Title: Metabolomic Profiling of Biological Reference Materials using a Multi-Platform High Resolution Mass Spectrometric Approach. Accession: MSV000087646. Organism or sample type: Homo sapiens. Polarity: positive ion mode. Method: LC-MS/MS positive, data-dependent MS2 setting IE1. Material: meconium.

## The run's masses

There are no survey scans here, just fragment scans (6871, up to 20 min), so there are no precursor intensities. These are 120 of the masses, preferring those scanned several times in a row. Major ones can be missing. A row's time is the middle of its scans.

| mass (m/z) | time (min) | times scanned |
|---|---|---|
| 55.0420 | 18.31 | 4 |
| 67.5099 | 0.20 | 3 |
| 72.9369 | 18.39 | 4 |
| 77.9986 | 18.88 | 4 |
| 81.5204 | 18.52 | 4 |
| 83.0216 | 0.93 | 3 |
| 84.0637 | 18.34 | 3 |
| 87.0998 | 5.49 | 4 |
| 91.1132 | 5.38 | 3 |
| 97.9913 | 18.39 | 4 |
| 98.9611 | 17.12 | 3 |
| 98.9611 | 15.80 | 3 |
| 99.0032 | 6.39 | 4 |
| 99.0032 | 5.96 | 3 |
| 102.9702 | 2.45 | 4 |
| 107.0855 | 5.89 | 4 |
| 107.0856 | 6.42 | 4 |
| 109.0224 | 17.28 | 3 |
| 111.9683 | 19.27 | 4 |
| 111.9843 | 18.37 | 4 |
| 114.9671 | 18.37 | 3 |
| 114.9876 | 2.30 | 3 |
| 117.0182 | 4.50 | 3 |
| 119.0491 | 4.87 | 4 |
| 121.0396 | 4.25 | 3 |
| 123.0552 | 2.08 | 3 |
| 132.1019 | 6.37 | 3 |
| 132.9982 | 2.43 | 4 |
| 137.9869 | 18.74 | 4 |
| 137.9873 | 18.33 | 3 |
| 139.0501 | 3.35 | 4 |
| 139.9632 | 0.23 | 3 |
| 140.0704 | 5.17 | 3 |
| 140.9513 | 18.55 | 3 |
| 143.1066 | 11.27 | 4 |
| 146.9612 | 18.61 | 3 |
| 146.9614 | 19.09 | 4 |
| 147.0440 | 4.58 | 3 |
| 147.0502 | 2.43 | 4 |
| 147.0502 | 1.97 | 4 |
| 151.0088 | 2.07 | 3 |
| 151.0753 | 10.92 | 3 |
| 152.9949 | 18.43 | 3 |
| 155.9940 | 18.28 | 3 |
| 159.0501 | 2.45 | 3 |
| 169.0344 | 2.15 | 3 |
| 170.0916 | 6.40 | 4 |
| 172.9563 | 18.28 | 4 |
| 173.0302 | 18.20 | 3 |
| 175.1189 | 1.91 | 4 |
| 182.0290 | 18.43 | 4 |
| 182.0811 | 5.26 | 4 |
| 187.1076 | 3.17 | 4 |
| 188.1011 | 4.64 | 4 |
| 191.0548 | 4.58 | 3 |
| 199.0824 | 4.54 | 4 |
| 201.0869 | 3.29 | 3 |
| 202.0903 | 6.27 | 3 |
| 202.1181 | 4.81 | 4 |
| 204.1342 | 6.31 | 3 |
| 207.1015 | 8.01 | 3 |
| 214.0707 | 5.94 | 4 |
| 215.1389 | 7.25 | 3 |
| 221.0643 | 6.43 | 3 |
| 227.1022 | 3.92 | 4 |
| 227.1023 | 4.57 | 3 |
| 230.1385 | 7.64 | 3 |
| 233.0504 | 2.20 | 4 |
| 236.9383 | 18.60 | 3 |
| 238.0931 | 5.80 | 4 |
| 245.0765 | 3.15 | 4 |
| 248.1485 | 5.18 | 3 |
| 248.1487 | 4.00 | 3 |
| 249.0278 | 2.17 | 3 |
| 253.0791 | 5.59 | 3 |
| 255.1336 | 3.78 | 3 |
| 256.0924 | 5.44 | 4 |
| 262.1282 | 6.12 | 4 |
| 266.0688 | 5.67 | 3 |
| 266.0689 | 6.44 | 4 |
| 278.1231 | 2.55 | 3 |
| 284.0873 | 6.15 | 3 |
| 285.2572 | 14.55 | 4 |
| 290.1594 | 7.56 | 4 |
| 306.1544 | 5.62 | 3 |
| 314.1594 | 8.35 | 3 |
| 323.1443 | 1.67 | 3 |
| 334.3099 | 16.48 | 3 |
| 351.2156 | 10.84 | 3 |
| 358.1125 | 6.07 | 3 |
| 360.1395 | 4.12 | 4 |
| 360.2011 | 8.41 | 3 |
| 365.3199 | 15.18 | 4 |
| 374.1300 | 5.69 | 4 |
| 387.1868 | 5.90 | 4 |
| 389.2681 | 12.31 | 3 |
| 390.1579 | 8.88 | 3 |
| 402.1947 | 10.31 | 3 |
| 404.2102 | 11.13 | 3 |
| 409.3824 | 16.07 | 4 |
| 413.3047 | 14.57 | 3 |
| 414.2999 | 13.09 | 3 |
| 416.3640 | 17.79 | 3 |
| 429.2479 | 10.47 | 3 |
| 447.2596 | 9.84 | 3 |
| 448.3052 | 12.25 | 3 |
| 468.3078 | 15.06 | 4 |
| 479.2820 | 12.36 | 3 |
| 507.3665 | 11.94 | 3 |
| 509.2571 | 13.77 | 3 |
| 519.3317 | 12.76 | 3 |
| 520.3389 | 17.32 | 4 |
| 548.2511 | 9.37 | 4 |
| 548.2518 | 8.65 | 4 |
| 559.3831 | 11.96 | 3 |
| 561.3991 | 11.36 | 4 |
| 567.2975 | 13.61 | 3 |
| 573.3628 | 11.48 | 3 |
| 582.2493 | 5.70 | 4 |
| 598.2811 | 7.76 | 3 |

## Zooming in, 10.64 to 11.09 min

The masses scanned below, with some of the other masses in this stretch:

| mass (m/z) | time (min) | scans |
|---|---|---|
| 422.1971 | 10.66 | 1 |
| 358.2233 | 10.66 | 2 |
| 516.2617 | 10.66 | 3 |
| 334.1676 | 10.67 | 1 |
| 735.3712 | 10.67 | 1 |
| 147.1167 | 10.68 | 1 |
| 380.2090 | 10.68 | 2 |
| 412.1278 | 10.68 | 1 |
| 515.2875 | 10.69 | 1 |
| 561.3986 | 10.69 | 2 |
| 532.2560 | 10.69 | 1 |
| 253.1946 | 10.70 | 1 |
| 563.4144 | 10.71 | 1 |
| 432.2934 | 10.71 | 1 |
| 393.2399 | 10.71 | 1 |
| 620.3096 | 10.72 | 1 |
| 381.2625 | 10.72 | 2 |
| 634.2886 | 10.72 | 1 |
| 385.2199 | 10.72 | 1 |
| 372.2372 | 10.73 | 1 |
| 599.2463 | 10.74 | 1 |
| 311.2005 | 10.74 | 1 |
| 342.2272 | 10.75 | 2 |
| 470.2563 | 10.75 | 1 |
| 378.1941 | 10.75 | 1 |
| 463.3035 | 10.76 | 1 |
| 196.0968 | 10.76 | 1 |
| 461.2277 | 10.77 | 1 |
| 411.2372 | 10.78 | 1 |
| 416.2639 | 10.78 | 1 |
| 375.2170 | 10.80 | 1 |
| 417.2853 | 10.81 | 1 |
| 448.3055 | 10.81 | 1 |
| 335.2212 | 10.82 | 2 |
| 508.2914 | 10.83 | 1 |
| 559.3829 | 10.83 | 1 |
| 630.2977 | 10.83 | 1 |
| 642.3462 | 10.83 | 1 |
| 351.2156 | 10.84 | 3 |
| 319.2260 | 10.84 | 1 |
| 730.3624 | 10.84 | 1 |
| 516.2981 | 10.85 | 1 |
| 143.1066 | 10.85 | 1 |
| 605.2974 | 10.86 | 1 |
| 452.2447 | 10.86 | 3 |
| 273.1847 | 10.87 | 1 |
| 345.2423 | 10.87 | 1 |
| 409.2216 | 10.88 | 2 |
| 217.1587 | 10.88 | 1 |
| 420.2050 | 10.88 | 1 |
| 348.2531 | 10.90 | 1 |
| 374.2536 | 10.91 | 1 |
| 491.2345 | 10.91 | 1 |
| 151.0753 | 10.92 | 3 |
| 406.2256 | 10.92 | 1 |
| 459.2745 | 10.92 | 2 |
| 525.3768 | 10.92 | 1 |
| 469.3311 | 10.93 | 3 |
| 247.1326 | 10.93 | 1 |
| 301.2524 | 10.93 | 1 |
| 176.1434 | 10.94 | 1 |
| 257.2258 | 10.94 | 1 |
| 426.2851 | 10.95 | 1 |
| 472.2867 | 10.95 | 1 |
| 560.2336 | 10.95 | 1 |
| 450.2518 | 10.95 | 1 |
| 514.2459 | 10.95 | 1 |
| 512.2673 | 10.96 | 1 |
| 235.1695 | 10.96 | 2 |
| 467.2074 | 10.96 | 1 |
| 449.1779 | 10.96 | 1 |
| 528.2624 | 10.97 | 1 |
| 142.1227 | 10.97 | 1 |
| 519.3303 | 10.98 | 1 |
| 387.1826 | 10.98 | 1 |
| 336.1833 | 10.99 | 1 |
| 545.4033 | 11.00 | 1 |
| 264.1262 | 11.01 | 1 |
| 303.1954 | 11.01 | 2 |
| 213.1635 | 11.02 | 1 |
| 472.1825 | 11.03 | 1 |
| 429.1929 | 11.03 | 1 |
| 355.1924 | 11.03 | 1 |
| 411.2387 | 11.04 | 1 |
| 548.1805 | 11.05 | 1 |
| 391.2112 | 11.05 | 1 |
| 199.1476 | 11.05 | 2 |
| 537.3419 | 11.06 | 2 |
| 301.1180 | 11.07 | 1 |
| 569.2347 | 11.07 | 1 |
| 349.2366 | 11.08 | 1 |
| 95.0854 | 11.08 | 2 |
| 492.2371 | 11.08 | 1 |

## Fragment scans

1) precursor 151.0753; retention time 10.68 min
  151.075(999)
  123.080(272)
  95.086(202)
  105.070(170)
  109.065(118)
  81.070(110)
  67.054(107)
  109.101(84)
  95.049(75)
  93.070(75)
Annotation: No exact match. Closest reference: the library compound, CC1(C)C2CCC1(C(=O)O)C(=O)C2 ([M+H-H2O]+ 165.0910), shifted by -14.0157 (-CH2). 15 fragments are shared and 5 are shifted. Ion formula C9H11O2+. Treat the relationship as a lead only.
Assigned peaks:
- m/z 151.075 C9H11O2+ (precursor)
- m/z 123.080 C8H11O+ (CO lost)
- m/z 109.065 C7H9O+ (C2H2O lost)
- m/z 105.070 C8H9+ (CH2O2 lost)
- m/z 95.086 C7H11+ (C2O2 lost)
- m/z 95.049 C6H7O+ (C3H4O lost)
- m/z 93.070 C7H9+ (C2H2O2 lost)
- m/z 81.070 C6H9+ (C3H2O2 lost)
- m/z 67.054 C5H7+ (C4H4O2 lost)

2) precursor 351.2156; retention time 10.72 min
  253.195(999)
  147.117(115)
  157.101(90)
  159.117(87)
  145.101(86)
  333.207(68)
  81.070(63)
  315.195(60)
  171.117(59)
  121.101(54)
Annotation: Tentative composition C20H31O5+. Estimated probability 0.63.
Assigned peaks:
- m/z 315.195 C20H27O3+ (2 H2O lost)
- m/z 253.195 C19H25+
- m/z 171.117 C13H15+ (C7H16O5 lost)
- m/z 159.117 C12H15+ (C8H16O5 lost)
- m/z 157.101 C12H13+ (C8H18O5 lost)
- m/z 147.117 C11H15+
- m/z 145.101 C11H13+
- m/z 121.101 C9H13+
- m/z 81.070 C6H9+

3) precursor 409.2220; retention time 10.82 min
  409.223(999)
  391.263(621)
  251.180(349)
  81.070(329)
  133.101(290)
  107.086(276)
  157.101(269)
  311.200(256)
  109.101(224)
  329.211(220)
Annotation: Likely formula C22H32O7 ([M+H]+, ion C22H33O7+). Estimated probability 0.77.
Assigned peaks:
- m/z 409.223 C22H33O7+ (precursor)
- m/z 329.211 C21H29O3+ (CH4O4 lost)
- m/z 311.200 C21H27O2+
- m/z 251.180 C19H23+
- m/z 157.101 C12H13+
- m/z 133.101 C10H13+
- m/z 109.101 C8H13+
- m/z 107.086 C8H11+
- m/z 81.070 C6H9+

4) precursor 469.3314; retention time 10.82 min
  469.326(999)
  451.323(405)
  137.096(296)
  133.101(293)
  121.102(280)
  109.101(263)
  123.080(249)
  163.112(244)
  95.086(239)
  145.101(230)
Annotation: Low-mass fragments fit 163.112 C11H15O+, 145.101 C11H13+, 137.096 C9H13O+, 133.101 C10H13+, 123.080 C8H11O+, 121.102 C9H13+, 109.101 C8H13+, 95.086 C7H11+.

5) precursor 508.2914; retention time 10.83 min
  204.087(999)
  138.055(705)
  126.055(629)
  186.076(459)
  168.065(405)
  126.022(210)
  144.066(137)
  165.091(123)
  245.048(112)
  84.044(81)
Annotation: Tentative composition C27H42NO8+. Estimated probability 0.81.
Assigned peaks:
- m/z 204.087 C8H14NO5+
- m/z 186.076 C8H12NO4+
- m/z 168.065 C8H10NO3+
- m/z 165.091 C10H13O2+
- m/z 144.066 C6H10NO3+
- m/z 138.055 C7H8NO2+
- m/z 126.055 C6H8NO2+
- m/z 84.044 C4H6NO+

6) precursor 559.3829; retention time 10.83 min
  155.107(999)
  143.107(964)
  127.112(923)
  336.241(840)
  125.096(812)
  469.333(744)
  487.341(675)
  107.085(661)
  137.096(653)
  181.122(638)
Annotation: Likely formula C30H54O9 ([M+H]+, ion C30H55O9+). Estimated probability 0.76.
Assigned peaks:
- m/z 487.341 C30H47O5+
- m/z 181.122 C11H17O2+
- m/z 155.107 C9H15O2+
- m/z 143.107 C8H15O2+
- m/z 137.096 C9H13O+
- m/z 127.112 C8H15O+
- m/z 125.096 C8H13O+
- m/z 107.085 C8H11+

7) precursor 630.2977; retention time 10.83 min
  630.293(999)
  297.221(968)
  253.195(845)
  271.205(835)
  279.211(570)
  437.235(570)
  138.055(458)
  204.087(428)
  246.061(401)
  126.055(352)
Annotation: Low-mass fragments fit 138.055 C7H8NO2+, 126.055 C6H8NO2+.

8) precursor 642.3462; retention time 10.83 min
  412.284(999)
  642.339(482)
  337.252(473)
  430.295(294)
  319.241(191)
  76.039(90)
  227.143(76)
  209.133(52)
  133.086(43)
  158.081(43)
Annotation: [M+H]+ of C32H51NO12; a weak lead is CC(CCC(=O)NCC(=O)O)C1CCC2C3C(O)CC4CC(OC5OC(C(=O)O)C(O)C(O)C5O)CCC4(C)C3CC(O)C12C or something close to it. Estimated probability 0.52.
Possible structures for C32H51NO12 [M+H]+ (probability):
- CC(CCC(=O)NCC(=O)O)C1CCC2C3C(O)CC4CC(OC5OC(C(=O)O)C(O)C(O)C5O)CCC4(C)C3CC(O)C12C: 0.18
- CC(CCC(=O)NCC(=O)O)C1CCC2C3CCC4CC(OC5OC(C(=O)O)C(O)C(O)C5O)CC(O)C4(C)C3CC(O)C12C: 0.04
- CC(CCC(=O)NCC(=O)O)C1CCC2C3C(O)CC4CC(O)CCC4(C)C3CC(OC3OC(C(=O)O)C(O)C(O)C3O)C12C (in silico): 0.03
- none of these: 0.75
Assigned peaks:
- m/z 430.295 C26H40NO4+
- m/z 412.284 C26H38NO3+
- m/z 337.252 C24H33O+
- m/z 319.241 C24H31+
- m/z 227.143 C16H19O+
- m/z 209.133 C16H17+
- m/z 158.081 C7H12NO3+
- m/z 133.086 C6H13O3+
- m/z 76.039 C2H6NO2+

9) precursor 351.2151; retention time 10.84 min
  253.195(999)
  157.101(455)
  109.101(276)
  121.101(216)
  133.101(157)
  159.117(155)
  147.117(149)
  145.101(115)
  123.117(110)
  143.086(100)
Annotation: Tentative composition C20H31O5+. Estimated probability 0.63.
Assigned peaks:
- m/z 253.195 C19H25+
- m/z 159.117 C12H15+ (C8H16O5 lost)
- m/z 157.101 C12H13+ (C8H18O5 lost)
- m/z 147.117 C11H15+
- m/z 145.101 C11H13+
- m/z 143.086 C11H11+
- m/z 133.101 C10H13+
- m/z 123.117 C9H15+
- m/z 121.101 C9H13+
- m/z 109.101 C8H13+

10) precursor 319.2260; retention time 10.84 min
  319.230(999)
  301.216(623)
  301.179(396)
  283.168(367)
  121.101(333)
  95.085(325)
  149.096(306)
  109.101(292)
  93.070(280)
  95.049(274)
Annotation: Precursor loses H2O to 301.216. Low-mass fragments fit 149.096 C10H13O+, 121.101 C9H13+, 109.101 C8H13+, 95.085 C7H11+, 95.049 C6H7O+, 93.070 C7H9+.

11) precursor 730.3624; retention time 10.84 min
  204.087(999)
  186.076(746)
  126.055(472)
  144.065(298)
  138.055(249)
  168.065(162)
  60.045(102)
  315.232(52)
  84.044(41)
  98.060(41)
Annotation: Tentative composition C35H56NO15+. Estimated probability 0.81.
Assigned peaks:
- m/z 315.232 C21H31O2+
- m/z 204.087 C8H14NO5+
- m/z 186.076 C8H12NO4+
- m/z 168.065 C8H10NO3+
- m/z 144.065 C6H10NO3+
- m/z 138.055 C7H8NO2+
- m/z 126.055 C6H8NO2+
- m/z 98.060 C5H8NO+
- m/z 84.044 C4H6NO+
- m/z 60.045 C2H6NO+

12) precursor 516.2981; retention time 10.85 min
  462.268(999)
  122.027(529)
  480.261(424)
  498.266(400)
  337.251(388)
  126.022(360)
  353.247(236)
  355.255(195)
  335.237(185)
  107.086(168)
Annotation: Likely formula C26H45NO7S ([M+H]+, ion C26H46NO7S+). Estimated probability 0.90. Class: Steroids and steroid derivatives.
Possible structures for C26H45NO7S [M+H]+ (probability):
- CC(CCC(=O)NCCS(=O)(=O)O)C1CCC2C3(O)CCC4CC(O)CCC4(C)C3CC(O)C12C: 0.08
- taurohyocholic acid, CC(CCC(=O)NCCS(=O)(=O)O)C1CCC2C3C(O)C(O)C4CC(O)CCC4(C)C3CCC12C: 0.04
- Taurocholic acid, CC(CCC(=O)NCCS(=O)(=O)O)C1CCC2C3C(O)CC4CC(O)CCC4(C)C3CC(O)C12C: 0.04
- none of these: 0.84
Assigned peaks:
- m/z 462.268 C26H40NO4S+ (3 H2O lost)
- m/z 353.247 C24H33O2+
- m/z 335.237 C24H31O+
- m/z 126.022 C2H8NO3S+
- m/z 122.027 C3H8NO2S+
- m/z 107.086 C8H11+

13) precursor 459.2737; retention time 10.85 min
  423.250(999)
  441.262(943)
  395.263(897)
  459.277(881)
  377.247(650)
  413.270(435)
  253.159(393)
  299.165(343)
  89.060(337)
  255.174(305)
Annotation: Precursor loses H2O to 441.262. Low-mass fragments fit 89.060 C4H9O2+. Possible markers: 89.060 (polyethylene glycol unit).

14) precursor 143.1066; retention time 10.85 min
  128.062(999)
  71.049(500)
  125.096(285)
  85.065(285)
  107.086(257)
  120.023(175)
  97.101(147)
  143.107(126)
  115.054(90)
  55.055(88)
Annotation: The ion is C8H15O2+. Estimated probability 1.00.
Assigned peaks:
- m/z 143.107 C8H15O2+ (precursor)
- m/z 125.096 C8H13O+ (H2O lost)
- m/z 107.086 C8H11+ (2 H2O lost)
- m/z 97.101 C7H13+ (CH2O2 lost)
- m/z 85.065 C5H9O+ (C3H6O lost)
- m/z 71.049 C4H7O+ (C4H8O lost)
- m/z 55.055 C4H7+ (C4H8O2 lost)

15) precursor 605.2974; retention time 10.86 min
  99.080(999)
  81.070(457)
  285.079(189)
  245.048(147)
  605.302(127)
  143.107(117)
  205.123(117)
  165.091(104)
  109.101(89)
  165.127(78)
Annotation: Low-mass fragments fit 165.091 C10H13O2+, 143.107 C8H15O2+, 109.101 C8H13+, 99.080 C6H11O+, 81.070 C6H9+. Tentative formulas, best first: C29H49O11S+ 0.22.

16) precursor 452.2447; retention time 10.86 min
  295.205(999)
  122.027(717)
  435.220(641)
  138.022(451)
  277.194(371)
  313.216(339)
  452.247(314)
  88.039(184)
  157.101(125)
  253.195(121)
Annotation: Likely formula C24H37NO5S ([M+H]+, ion C24H38NO5S+). Estimated probability 0.81.
Assigned peaks:
- m/z 452.247 C24H38NO5S+ (precursor)
- m/z 435.220 C24H35O5S+ (NH3 lost)
- m/z 313.216 C21H29O2+ (C3H9NO3S lost)
- m/z 295.205 C21H27O+
- m/z 277.194 C21H25+
- m/z 253.195 C19H25+ (C5H13NO5S lost)
- m/z 157.101 C12H13+
- m/z 138.022 C3H8NO3S+
- m/z 122.027 C3H8NO2S+
- m/z 88.039 C3H6NO2+

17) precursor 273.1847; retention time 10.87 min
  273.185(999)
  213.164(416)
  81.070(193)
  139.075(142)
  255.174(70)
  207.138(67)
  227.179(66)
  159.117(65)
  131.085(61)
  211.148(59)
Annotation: The ion is C18H25O2+. Estimated probability 1.00.
Assigned peaks:
- m/z 273.185 C18H25O2+ (precursor)
- m/z 255.174 C18H23O+ (H2O lost)
- m/z 227.179 C17H23+ (CH2O2 lost)
- m/z 213.164 C16H21+ (C2H4O2 lost)
- m/z 211.148 C16H19+ (C2H6O2 lost)
- m/z 207.138 C13H19O2+ (C5H6 lost)
- m/z 159.117 C12H15+ (C6H10O2 lost)
- m/z 139.075 C8H11O2+ (C10H14 lost)
- m/z 131.085 C10H11+ (C8H14O2 lost)
- m/z 81.070 C6H9+ (C12H16O2 lost)

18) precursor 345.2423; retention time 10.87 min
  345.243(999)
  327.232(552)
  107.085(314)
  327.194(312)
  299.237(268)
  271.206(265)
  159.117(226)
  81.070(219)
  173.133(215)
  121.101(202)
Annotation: The ion is C22H33O3+. Estimated probability 0.99.
Assigned peaks:
- m/z 345.243 C22H33O3+ (precursor)
- m/z 327.232 C22H31O2+ (H2O lost)
- m/z 299.237 C21H31O+ (CH2O2 lost)
- m/z 271.206 C19H27O+ (C3H6O2 lost)
- m/z 173.133 C13H17+ (C9H16O3 lost)
- m/z 159.117 C12H15+ (C10H18O3 lost)
- m/z 121.101 C9H13+
- m/z 107.085 C8H11+
- m/z 81.070 C6H9+

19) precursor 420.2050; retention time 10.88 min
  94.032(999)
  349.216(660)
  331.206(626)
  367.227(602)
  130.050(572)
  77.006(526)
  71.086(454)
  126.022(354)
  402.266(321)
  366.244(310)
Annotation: Low-mass fragments fit 130.050 C5H8NO3+, 71.086 C5H11+.

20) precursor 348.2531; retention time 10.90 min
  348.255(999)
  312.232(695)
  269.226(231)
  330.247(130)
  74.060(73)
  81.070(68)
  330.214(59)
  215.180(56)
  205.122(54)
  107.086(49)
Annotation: The ion is C21H34NO3+. Estimated probability 0.98.
Assigned peaks:
- m/z 348.255 C21H34NO3+ (precursor)
- m/z 312.232 C21H30NO+ (2 H2O lost)
- m/z 269.226 C20H29+ (CH5NO3 lost)
- m/z 215.180 C16H23+ (C5H11NO3 lost)
- m/z 205.122 C13H17O2+ (C8H17NO lost)
- m/z 107.086 C8H11+
- m/z 81.070 C6H9+
- m/z 74.060 C3H8NO+

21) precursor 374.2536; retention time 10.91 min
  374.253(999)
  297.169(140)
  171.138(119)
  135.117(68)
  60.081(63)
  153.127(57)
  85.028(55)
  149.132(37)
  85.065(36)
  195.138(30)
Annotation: Likely formula C19H35NO6 ([M+H]+, ion C19H36NO6+). Estimated probability 0.91. Class: Fatty Acyls.
Assigned peaks:
- m/z 374.253 C19H36NO6+ (precursor)
- m/z 297.169 C16H25O5+
- m/z 195.138 C12H19O2+ (C7H17NO4 lost)
- m/z 171.138 C10H19O2+
- m/z 153.127 C10H17O+
- m/z 149.132 C11H17+
- m/z 135.117 C10H15+
- m/z 85.065 C5H9O+
- m/z 85.028 C4H5O2+
- m/z 60.081 C3H10N+

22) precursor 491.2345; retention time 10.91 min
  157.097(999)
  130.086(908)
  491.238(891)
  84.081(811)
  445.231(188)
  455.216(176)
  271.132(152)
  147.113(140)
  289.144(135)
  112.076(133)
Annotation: Low-mass fragments fit 157.097 C7H13N2O2+, 147.113 C6H15N2O2+, 130.086 C6H12NO2+, 112.076 C6H10NO+, 84.081 C5H10N+. Possible markers: 84.081 (lysine or pipecolate immonium). Tentative formulas, best first: C20H35N4O10+ 0.43.

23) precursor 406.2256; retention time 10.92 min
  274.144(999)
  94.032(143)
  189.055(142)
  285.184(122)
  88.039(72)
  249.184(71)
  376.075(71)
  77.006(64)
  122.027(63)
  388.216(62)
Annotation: Tentative formulas, best first: C19H36NO6S+ 0.80. Top candidate: [M+H]+ of C19H35NO6S. Assuming C19H36NO6S+: fragments: 388.216 C19H34NO5S+, 274.144 C16H20NO3+, 249.184 C16H25O2+, 189.055 C11H9O3+, 122.027 C3H8NO2S+, 94.032 C2H8NOS+, 88.039 C3H6NO2+, 77.006 C2H5OS+.

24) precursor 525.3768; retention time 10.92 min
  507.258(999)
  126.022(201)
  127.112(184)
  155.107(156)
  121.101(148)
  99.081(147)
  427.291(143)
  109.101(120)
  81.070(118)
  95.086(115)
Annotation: Low-mass fragments fit 155.107 C9H15O2+, 127.112 C8H15O+, 121.101 C9H13+, 109.101 C8H13+, 99.081 C6H11O+, 95.086 C7H11+, 81.070 C6H9+.

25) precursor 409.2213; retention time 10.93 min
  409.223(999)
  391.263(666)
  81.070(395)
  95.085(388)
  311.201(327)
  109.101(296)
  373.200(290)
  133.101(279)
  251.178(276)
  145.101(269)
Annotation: Likely formula C22H32O7 ([M+H]+, ion C22H33O7+). Estimated probability 0.76.
Assigned peaks:
- m/z 409.223 C22H33O7+ (precursor)
- m/z 373.200 C22H29O5+ (2 H2O lost)
- m/z 311.201 C21H27O2+
- m/z 251.178 C19H23+
- m/z 145.101 C11H13+
- m/z 133.101 C10H13+
- m/z 109.101 C8H13+
- m/z 95.085 C7H11+
- m/z 81.070 C6H9+

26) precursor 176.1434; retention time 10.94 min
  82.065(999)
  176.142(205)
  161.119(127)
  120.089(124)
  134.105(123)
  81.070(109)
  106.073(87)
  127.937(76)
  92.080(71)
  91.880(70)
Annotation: Tentative composition C12H18N+. Estimated probability 0.87.
Assigned peaks:
- m/z 176.142 C12H18N+ (precursor)
- m/z 161.119 C11H15N+•
- m/z 82.065 C5H8N+ (C7H10 lost)
- m/z 81.070 C6H9+ (C6H9N lost)

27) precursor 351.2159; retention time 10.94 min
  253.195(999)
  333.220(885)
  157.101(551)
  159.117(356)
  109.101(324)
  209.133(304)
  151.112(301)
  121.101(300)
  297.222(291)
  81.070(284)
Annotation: Low-mass fragments fit 159.117 C12H15+, 157.101 C12H13+, 151.112 C10H15O+, 121.101 C9H13+, 109.101 C8H13+, 81.070 C6H9+.

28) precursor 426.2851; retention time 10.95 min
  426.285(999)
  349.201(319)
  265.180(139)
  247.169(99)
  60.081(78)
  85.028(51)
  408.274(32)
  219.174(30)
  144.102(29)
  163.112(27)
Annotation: Probably CAR 16:3;O2, C23H39NO6, as [M+H]+. Estimated probability 0.76.
Assigned peaks:
- m/z 426.285 C23H40NO6+ (precursor)
- m/z 408.274 C23H38NO5+ (H2O lost)
- m/z 349.201 C20H29O5+
- m/z 265.180 C16H25O3+ (C7H15NO3 lost)
- m/z 247.169 C16H23O2+ (C7H17NO4 lost)
- m/z 219.174 C15H23O+
- m/z 163.112 C11H15O+
- m/z 144.102 C7H14NO2+
- m/z 85.028 C4H5O2+
- m/z 60.081 C3H10N+

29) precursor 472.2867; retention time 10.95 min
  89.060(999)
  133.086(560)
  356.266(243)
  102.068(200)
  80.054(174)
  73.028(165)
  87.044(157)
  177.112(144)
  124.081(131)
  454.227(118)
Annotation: Low-mass fragments fit 133.086 C6H13O3+, 89.060 C4H9O2+, 87.044 C4H7O2+, 73.028 C3H5O2+. Possible markers: 133.086 (polyethylene glycol unit), 89.060 (polyethylene glycol unit).

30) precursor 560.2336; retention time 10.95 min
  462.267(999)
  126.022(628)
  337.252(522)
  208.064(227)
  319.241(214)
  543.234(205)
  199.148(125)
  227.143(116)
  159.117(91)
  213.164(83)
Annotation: Tentative composition C26H42NO8S2+. Estimated probability 0.52.
Assigned peaks:
- m/z 543.234 C26H41NO7S2+•
- m/z 462.267 C26H40NO4S+ (H2O4S lost)
- m/z 337.252 C24H33O+
- m/z 319.241 C24H31+
- m/z 227.143 C16H19O+
- m/z 213.164 C16H21+
- m/z 208.064 C7H14NO4S+
- m/z 199.148 C15H19+
- m/z 159.117 C12H15+
- m/z 126.022 C2H8NO3S+

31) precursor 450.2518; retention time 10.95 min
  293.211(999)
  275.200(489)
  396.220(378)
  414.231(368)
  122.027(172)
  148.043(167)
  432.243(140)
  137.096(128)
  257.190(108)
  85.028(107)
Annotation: Tentative composition C21H40NO7S+. Estimated probability 0.83.
Assigned peaks:
- m/z 432.243 C21H38NO6S+ (H2O lost)
- m/z 414.231 C21H36NO5S+ (2 H2O lost)
- m/z 396.220 C21H34NO4S+ (3 H2O lost)
- m/z 293.211 C18H29O3+
- m/z 275.200 C18H27O2+
- m/z 257.190 C18H25O+
- m/z 148.043 C5H10NO2S+
- m/z 137.096 C9H13O+
- m/z 122.027 C3H8NO2S+
- m/z 85.028 C4H5O2+

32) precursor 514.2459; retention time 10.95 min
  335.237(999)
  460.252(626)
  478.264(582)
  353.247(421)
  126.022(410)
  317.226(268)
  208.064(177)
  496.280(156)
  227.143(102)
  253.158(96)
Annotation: No annotation.

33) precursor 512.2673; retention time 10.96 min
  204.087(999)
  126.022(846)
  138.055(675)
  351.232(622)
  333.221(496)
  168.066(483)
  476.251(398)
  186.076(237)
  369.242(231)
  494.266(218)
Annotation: Tentative composition C26H42NO7S+. The call may need more than this one scan. Estimated probability 0.73.
Assigned peaks:
- m/z 369.242 C24H33O3+
- m/z 351.232 C24H31O2+
- m/z 333.221 C24H29O+
- m/z 204.087 C8H14NO5+
- m/z 186.076 C8H12NO4+
- m/z 168.066 C8H10NO3+
- m/z 138.055 C7H8NO2+
- m/z 126.022 C2H8NO3S+

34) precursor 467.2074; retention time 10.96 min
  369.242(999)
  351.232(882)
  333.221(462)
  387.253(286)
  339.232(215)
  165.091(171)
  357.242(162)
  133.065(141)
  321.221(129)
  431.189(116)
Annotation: Tentative composition C22H36NaO7S+. Estimated probability 0.50.
Assigned peaks:
- m/z 351.232 C19H36NaO2S+ (C3O5 lost)
- m/z 333.221 C19H34NaOS+ (C3H2O6 lost)
- m/z 321.221 C18H34NaOS+ (C4H2O6 lost)
- m/z 165.091 C10H13O2+
- m/z 133.065 C9H9O+

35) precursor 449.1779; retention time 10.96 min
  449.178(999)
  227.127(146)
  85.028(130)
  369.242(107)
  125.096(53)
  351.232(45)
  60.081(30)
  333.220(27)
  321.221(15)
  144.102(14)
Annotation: Tentative composition C21H30NaO9+. Estimated probability 0.81.
Assigned peaks:
- m/z 449.178 C21H30NaO9+ (precursor)
- m/z 227.127 C12H19O4+
- m/z 125.096 C8H13O+
- m/z 85.028 C4H5O2+

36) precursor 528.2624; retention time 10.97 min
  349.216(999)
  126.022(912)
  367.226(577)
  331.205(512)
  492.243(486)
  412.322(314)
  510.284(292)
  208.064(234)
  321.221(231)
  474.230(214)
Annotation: Likely formula C26H41NO8S ([M+H]+, ion C26H42NO8S+). Estimated probability 0.73. Class: Steroids and steroid derivatives.
Assigned peaks:
- m/z 492.243 C26H38NO6S+ (2 H2O lost)
- m/z 474.230 C26H36NO5S+ (3 H2O lost)
- m/z 367.226 C24H31O3+
- m/z 349.216 C24H29O2+
- m/z 331.205 C24H27O+
- m/z 321.221 C23H29O+
- m/z 208.064 C7H14NO4S+
- m/z 126.022 C2H8NO3S+

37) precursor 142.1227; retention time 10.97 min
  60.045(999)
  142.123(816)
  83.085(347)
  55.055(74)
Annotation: Likely formula C8H15NO ([M+H]+, ion C8H16NO+). Estimated probability 0.92.
Possible structures for C8H15NO [M+H]+ (probability):
- N-Cyclohexylacetamide, CC(=O)NC1CCCCC1: 0.47
- none of these: 0.53
Assigned peaks:
- m/z 142.123 C8H16NO+ (precursor)
- m/z 83.085 C6H11+ (C2H5NO lost)
- m/z 60.045 C2H6NO+ (C6H10 lost)
- m/z 55.055 C4H7+ (C4H9NO lost)

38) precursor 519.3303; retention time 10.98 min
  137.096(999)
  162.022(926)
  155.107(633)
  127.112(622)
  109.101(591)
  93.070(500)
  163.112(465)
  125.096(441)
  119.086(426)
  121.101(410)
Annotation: Tentative composition C30H47O7+. Another ion of the same compound would help confirm this. Estimated probability 0.63.
Assigned peaks:
- m/z 163.112 C11H15O+
- m/z 155.107 C9H15O2+
- m/z 137.096 C9H13O+
- m/z 127.112 C8H15O+
- m/z 125.096 C8H13O+
- m/z 121.101 C9H13+
- m/z 119.086 C9H11+
- m/z 109.101 C8H13+
- m/z 93.070 C7H9+

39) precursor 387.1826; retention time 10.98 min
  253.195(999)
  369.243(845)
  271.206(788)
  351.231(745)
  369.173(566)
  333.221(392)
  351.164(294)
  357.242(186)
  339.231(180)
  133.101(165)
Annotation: Precursor loses H2O to 369.173. Low-mass fragments fit 133.101 C10H13+.

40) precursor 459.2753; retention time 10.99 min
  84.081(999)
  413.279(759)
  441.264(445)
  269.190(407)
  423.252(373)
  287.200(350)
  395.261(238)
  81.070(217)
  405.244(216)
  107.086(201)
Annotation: Precursor loses 3 H2O to 405.244, CH2O2 + H2O to 395.261. Low-mass fragments fit 107.086 C8H11+, 84.081 C5H10N+, 81.070 C6H9+. Possible markers: 84.081 (lysine or pipecolate immonium).

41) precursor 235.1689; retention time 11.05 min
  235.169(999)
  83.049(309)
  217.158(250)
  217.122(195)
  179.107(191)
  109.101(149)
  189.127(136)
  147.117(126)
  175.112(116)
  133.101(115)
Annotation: Precursor loses H2O to 217.158, C2H6O to 189.127, C4H8 to 179.107. Low-mass fragments fit 147.117 C11H15+, 133.101 C10H13+, 109.101 C8H13+, 83.049 C5H7O+.

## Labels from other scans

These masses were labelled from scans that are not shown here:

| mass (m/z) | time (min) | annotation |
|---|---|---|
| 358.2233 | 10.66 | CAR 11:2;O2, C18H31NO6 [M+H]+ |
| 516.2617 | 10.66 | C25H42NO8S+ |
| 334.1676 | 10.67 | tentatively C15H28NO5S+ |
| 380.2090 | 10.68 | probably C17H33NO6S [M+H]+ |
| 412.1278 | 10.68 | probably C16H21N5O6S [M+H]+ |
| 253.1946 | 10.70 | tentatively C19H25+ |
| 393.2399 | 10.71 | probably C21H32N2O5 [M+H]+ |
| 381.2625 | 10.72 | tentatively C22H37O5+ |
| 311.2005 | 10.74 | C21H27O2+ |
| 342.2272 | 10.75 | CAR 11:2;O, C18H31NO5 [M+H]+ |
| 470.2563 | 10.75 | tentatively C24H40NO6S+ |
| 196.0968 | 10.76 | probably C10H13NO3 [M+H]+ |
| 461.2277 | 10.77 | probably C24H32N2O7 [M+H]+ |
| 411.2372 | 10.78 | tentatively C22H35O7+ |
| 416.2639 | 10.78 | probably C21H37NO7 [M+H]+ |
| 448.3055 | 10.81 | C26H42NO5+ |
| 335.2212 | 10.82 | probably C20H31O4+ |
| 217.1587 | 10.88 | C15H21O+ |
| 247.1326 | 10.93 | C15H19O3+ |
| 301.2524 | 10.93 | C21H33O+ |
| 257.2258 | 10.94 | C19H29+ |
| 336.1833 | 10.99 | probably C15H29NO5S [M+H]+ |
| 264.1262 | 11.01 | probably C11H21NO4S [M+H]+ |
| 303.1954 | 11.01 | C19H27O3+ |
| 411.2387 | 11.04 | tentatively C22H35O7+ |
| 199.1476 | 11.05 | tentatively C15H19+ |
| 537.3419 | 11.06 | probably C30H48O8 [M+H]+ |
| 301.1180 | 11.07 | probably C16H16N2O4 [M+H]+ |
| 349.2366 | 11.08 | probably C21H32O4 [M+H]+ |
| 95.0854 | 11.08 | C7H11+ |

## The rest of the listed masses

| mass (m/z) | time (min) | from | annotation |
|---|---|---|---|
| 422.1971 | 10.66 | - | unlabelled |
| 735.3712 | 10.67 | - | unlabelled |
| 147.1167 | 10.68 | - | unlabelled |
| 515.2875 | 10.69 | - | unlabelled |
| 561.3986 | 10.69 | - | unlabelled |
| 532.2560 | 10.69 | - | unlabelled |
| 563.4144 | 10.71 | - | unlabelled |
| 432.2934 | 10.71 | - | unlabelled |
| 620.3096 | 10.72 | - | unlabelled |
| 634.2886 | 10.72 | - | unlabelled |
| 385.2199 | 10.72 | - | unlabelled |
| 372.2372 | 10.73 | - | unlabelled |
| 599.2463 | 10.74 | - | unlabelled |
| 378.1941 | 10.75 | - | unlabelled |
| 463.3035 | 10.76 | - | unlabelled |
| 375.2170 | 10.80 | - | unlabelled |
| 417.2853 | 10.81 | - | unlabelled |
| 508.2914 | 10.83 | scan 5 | tentatively C27H42NO8+ |
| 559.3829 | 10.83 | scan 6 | probably C30H54O9 [M+H]+ |
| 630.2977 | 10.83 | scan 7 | unlabelled |
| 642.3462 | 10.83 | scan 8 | tentatively CC(CCC(=O)NCC(=O)O)C1CCC2C3C(O)CC4CC(OC5OC(C(=O)O)C(O)C(O)C5O)CCC4(C)C3CC(O)C12C or an isomer, C32H51NO12 [M+H]+ |
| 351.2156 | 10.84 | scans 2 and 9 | tentatively C20H31O5+ |
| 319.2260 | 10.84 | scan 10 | unlabelled |
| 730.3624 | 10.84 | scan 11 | tentatively C35H56NO15+ |
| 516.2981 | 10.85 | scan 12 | probably C26H45NO7S [M+H]+ |
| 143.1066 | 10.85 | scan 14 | C8H15O2+ |
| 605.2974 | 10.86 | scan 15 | unlabelled |
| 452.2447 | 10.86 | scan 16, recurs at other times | probably C24H37NO5S [M+H]+ (perhaps background, or a peak's tail) |
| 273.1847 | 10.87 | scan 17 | C18H25O2+ |
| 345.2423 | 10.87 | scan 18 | C22H33O3+ |
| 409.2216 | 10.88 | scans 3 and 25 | probably C22H32O7 [M+H]+ |
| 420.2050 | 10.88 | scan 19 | unlabelled |
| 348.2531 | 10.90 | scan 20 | C21H34NO3+ |
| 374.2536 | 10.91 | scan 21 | probably C19H35NO6 [M+H]+ |
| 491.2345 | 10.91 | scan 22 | unlabelled |
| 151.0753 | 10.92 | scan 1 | C9H11O2+ |
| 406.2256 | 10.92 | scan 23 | unlabelled |
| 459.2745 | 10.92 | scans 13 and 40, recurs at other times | unlabelled (perhaps background, or a peak's tail) |
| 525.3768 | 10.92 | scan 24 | unlabelled |
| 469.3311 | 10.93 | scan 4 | unlabelled |
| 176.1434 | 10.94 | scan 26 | tentatively C12H18N+ |
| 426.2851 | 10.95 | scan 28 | likely CAR 16:3;O2, C23H39NO6 [M+H]+ |
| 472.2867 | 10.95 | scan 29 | unlabelled |
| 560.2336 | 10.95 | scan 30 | tentatively C26H42NO8S2+ |
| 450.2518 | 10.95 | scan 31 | tentatively C21H40NO7S+ |
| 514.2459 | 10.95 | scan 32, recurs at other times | unlabelled (perhaps background, or a peak's tail) |
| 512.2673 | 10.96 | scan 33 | tentatively C26H42NO7S+ |
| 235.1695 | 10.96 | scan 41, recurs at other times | unlabelled (perhaps background, or a peak's tail) |
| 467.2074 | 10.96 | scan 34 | tentatively C22H36NaO7S+ |
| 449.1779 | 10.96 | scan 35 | tentatively C21H30NaO9+ |
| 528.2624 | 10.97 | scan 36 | probably C26H41NO8S [M+H]+ |
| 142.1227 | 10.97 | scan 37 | probably C8H15NO [M+H]+ |
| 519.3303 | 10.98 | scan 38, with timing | probably [M+H-H2O]+ of the molecule that gives 537.3419 (C30H48O8) |
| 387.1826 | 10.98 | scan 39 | unlabelled |
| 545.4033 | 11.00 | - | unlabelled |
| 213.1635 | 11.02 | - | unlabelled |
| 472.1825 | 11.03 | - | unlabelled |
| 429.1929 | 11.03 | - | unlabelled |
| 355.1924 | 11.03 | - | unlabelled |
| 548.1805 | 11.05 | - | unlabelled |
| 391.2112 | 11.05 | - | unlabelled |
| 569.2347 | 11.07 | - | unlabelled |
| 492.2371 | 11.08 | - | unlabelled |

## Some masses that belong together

- At 11.06 min, 2 masses probably come from one molecule, C30H48O8: 537.3419 [M+H]+ and 519.3303 [M+H-H2O]+.